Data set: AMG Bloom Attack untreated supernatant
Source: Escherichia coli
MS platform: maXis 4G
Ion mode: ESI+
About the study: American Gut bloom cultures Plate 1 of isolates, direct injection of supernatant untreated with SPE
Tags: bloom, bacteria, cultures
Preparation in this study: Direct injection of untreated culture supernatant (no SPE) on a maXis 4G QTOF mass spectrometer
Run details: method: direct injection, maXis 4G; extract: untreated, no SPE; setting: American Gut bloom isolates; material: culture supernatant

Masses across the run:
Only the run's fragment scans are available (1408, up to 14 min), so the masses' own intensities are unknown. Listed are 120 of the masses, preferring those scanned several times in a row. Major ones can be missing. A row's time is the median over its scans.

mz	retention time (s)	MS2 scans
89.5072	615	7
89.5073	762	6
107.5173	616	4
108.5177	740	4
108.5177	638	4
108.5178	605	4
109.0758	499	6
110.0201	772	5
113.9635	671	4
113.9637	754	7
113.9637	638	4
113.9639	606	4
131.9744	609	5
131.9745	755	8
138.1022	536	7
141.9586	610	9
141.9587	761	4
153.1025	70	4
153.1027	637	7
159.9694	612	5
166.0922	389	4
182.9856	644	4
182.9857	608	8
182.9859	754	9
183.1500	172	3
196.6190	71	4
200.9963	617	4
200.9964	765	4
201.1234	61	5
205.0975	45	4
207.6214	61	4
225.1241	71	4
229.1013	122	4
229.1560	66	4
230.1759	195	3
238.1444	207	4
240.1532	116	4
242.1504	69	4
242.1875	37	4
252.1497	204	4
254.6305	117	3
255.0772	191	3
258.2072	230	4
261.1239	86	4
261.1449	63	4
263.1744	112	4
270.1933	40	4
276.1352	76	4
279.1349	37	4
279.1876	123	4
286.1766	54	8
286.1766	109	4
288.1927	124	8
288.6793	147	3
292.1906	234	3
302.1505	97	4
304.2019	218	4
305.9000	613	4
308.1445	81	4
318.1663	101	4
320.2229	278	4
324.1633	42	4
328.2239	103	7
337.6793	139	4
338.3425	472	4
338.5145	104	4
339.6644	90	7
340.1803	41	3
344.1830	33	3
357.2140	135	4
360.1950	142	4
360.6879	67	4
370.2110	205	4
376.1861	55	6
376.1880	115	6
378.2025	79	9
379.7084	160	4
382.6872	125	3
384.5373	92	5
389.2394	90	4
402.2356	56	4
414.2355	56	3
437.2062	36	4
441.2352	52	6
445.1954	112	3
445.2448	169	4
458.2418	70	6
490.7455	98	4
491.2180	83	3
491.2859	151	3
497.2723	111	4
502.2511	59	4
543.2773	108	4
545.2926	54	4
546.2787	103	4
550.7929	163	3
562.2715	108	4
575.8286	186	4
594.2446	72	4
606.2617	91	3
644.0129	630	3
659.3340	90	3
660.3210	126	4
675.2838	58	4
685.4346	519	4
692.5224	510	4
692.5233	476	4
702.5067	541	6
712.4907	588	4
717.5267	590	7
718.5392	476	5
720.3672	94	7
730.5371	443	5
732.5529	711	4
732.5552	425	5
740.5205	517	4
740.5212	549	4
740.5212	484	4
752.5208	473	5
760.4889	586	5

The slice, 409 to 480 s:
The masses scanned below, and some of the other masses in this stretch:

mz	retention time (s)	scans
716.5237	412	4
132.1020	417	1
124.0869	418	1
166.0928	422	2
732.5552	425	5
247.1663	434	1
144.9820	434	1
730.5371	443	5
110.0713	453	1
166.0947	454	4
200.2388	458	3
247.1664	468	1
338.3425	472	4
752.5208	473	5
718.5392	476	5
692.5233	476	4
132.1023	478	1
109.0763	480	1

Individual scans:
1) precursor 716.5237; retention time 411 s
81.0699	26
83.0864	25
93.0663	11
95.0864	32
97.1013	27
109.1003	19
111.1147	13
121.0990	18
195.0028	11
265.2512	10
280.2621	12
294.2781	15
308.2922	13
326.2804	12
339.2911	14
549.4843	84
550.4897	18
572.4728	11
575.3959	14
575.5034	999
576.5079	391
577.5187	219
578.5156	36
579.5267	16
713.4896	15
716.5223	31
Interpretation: Level 3: PE 34:2 | C39H74NO8P | [M+H]+.
Annotated peaks:
m/z 716.5223 C39H75NO8P+ (precursor)
m/z 577.5187 C37H69O4+
m/z 575.5034 C37H67O4+

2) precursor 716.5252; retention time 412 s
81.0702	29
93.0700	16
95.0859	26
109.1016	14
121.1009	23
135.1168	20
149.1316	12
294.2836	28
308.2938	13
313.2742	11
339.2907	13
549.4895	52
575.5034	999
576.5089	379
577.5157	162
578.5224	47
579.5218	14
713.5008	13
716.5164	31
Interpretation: PE 34:2, C39H74NO8P, [M+H]+; phosphatidylethanolamine by its class-specific fragments. Only the total of carbons and double bonds is known.
Annotated peaks:
m/z 716.5164 C39H75NO8P+ (precursor)
m/z 577.5157 C37H69O4+
m/z 575.5034 C37H67O4+
m/z 549.4895 C35H65O4+

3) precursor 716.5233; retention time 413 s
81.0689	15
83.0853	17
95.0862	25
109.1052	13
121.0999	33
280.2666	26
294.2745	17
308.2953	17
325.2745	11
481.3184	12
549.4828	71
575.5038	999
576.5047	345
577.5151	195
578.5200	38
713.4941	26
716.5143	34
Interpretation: [M+H]+ of PE 34:2, C39H74NO8P (rule-based lipid annotation). Only the total of carbons and double bonds is known.
Annotated peaks:
m/z 575.5038 C37H67O4+

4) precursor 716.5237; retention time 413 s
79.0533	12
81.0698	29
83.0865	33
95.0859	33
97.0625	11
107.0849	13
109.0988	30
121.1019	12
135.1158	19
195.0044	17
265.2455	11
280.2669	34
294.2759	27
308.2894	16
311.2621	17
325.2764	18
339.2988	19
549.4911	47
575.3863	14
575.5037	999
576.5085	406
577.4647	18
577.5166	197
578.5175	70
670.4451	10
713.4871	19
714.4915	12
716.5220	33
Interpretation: Lipid: PE 34:2 (C39H74NO8P, [M+H]+). Only the total of carbons and double bonds is known.
Annotated peaks:
m/z 716.5220 C39H75NO8P+ (precursor)
m/z 577.5166 C37H69O4+
m/z 575.5037 C37H67O4+

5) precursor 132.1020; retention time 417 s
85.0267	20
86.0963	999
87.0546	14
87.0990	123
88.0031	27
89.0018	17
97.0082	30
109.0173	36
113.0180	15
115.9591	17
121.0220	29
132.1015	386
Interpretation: Tentatively Leucine, CC(C)CC(N)C(=O)O or a related isomer (C6H13NO2, [M+H]+). Estimated probability 0.51. Class: Carboxylic acids and derivatives.
Annotated peaks:
m/z 132.1015 C6H14NO2+ (precursor)
m/z 86.0963 C5H12N+ (loss of CH2O2)

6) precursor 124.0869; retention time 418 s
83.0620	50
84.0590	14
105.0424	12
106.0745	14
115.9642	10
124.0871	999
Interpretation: The ion is C6H10N3+. This scan alone may not settle the call.

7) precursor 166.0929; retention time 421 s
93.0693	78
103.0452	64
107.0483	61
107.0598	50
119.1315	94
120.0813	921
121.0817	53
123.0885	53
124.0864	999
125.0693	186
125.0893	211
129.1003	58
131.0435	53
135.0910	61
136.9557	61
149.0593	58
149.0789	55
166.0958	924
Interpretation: No confident formula. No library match.

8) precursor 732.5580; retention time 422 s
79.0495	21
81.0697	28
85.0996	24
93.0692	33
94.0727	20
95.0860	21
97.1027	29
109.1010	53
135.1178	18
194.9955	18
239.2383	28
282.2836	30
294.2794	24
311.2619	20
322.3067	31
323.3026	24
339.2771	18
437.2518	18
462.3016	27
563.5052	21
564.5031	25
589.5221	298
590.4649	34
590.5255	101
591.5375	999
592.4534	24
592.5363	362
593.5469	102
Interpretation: phosphatidylethanolamine; PE 35:1; C40H78NO8P; [M+H]+. Sum composition; the individual chains are not resolved.
Annotated peaks:
m/z 593.5469 C38H73O4+
m/z 591.5375 C38H71O4+
m/z 589.5221 C38H69O4+
m/z 109.1010 C8H13+

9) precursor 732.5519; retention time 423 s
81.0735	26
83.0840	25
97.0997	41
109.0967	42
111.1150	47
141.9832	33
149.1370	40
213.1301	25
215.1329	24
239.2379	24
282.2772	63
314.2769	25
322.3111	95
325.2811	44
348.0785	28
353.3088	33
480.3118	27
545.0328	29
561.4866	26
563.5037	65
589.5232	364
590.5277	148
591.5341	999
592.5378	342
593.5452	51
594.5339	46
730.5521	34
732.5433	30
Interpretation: phosphatidylethanolamine; PE 35:1; C40H78NO8P; [M+H]+. Only the total of carbons and double bonds is known.
Annotated peaks:
m/z 591.5341 C38H71O4+
m/z 589.5232 C38H69O4+
m/z 563.5037 C36H67O4+
m/z 322.3111 C21H40NO+

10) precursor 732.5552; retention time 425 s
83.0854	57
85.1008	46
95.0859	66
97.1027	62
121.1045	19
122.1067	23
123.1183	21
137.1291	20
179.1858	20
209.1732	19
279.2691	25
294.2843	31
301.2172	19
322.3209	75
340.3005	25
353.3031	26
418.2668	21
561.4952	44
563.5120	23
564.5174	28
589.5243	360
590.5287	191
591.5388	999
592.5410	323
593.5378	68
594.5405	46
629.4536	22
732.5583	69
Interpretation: PE 35:1, C40H78NO8P, [M+H]+; phosphatidylethanolamine by its class-specific fragments.
Annotated peaks:
m/z 732.5583 C40H79NO8P+ (precursor)
m/z 591.5388 C38H71O4+
m/z 590.5287 C34H73NO4P+
m/z 95.0859 C7H11+
m/z 85.1008 C6H13+
m/z 83.0854 C6H11+

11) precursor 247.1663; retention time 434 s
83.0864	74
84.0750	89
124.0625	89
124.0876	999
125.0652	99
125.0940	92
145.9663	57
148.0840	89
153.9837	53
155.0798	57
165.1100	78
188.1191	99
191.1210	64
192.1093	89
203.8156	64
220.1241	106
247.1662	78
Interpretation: Tentative composition C11H23N2O4+. Estimated probability 0.70.
Annotated peaks:
m/z 247.1662 C11H23N2O4+ (precursor)
m/z 83.0864 C6H11+

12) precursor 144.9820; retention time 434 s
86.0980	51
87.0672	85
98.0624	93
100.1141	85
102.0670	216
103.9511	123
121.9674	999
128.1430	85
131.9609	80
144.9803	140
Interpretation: Tentative composition C2H7ClO3P+. Some main peaks are unassigned, so the spectrum may be mixed.

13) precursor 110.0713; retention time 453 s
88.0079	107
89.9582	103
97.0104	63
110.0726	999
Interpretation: Tentative composition C5H8N3+.

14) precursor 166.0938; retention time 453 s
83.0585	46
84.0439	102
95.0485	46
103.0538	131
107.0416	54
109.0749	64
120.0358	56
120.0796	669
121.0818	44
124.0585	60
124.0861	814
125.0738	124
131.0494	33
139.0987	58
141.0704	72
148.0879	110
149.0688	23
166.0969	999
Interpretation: Fragments with one fitting formula: 84.0439 C4H6NO+. No confident formula. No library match.

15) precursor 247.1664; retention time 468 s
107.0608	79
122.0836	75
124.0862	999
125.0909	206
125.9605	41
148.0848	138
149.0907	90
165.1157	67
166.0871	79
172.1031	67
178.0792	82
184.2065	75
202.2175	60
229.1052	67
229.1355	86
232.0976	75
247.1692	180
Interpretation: The ion is C12H19N6+. This scan alone may not settle the call. Estimated probability 0.95.
Annotated peaks:
m/z 247.1692 C12H19N6+ (precursor)
m/z 124.0862 C6H10N3+
m/z 107.0608 C6H7N2+

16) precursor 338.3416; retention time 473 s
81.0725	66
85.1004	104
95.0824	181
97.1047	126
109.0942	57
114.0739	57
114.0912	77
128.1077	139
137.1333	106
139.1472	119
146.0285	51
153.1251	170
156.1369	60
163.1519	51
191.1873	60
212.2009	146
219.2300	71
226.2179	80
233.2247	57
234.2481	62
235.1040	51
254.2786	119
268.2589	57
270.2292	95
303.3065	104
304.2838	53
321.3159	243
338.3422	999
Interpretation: A weak lead: FA 22:1 amide, C22H43NO, [M+H]+.

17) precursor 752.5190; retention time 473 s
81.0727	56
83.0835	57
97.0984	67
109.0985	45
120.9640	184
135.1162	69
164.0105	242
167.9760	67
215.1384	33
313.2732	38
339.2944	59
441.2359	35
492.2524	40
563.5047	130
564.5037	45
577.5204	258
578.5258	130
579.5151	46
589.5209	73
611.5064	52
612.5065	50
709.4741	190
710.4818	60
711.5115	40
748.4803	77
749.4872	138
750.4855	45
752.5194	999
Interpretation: Tentative composition C40H76NNaO8P+.
Annotated peaks:
m/z 752.5194 C40H76NNaO8P+ (precursor)
m/z 709.4741 C38H71NaO8P+ (loss of C2H5N)
m/z 612.5065 C34H72NNaO4P+
m/z 339.2944 C24H37N+•
m/z 313.2732 C19H37O3+
m/z 135.1162 C10H15+

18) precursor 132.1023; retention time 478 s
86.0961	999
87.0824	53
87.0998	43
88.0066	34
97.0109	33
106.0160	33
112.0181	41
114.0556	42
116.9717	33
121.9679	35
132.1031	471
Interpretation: Ion C6H14NO2+, likely [M+H]+ of C6H13NO2; structure open. Estimated probability 0.93. Class: Carboxylic acids and derivatives. This scan alone may not settle the call.
Annotated peaks:
m/z 132.1031 C6H14NO2+ (precursor)
m/z 86.0961 C5H12N+ (loss of CH2O2)
Possible structures for C6H13NO2 [M+H]+ (probability):
Leucine, CC(C)CC(N)C(=O)O, p=47%
Isoleucine, CCC(C)C(N)C(=O)O, p=6%
not listed, p=47%

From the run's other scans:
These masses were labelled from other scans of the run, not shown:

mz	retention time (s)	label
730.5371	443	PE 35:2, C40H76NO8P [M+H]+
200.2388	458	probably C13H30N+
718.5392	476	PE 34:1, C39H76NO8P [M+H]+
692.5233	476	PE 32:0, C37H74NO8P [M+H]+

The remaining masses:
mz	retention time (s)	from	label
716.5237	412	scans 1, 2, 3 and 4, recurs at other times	PE 34:2, C39H74NO8P [M+H]+ (perhaps background, or a peak's tail)
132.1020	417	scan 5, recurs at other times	tentatively Leucine or an isomer, C6H13NO2 [M+H]+ (perhaps background, or a peak's tail)
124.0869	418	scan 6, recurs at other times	probably C6H10N3+ (perhaps background, or a peak's tail)
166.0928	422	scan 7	unassigned
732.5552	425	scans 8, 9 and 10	PE 35:1, C40H78NO8P [M+H]+
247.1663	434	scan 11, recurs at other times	tentatively C11H23N2O4+ (perhaps background, or a peak's tail)
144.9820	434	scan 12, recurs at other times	tentatively C2H7ClO3P+ (the spectrum may be mixed) (perhaps background, or a peak's tail)
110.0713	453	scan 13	tentatively C5H8N3+
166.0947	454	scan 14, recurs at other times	unassigned (perhaps background, or a peak's tail)
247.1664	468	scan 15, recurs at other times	probably C12H19N6+ (perhaps background, or a peak's tail)
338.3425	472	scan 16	tentatively FA 22:1 amide, C22H43NO [M+H]+, usually a lab contaminant
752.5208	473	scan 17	tentatively C40H76NNaO8P+
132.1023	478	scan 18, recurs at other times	probably C6H13NO2 [M+H]+ (perhaps background, or a peak's tail)
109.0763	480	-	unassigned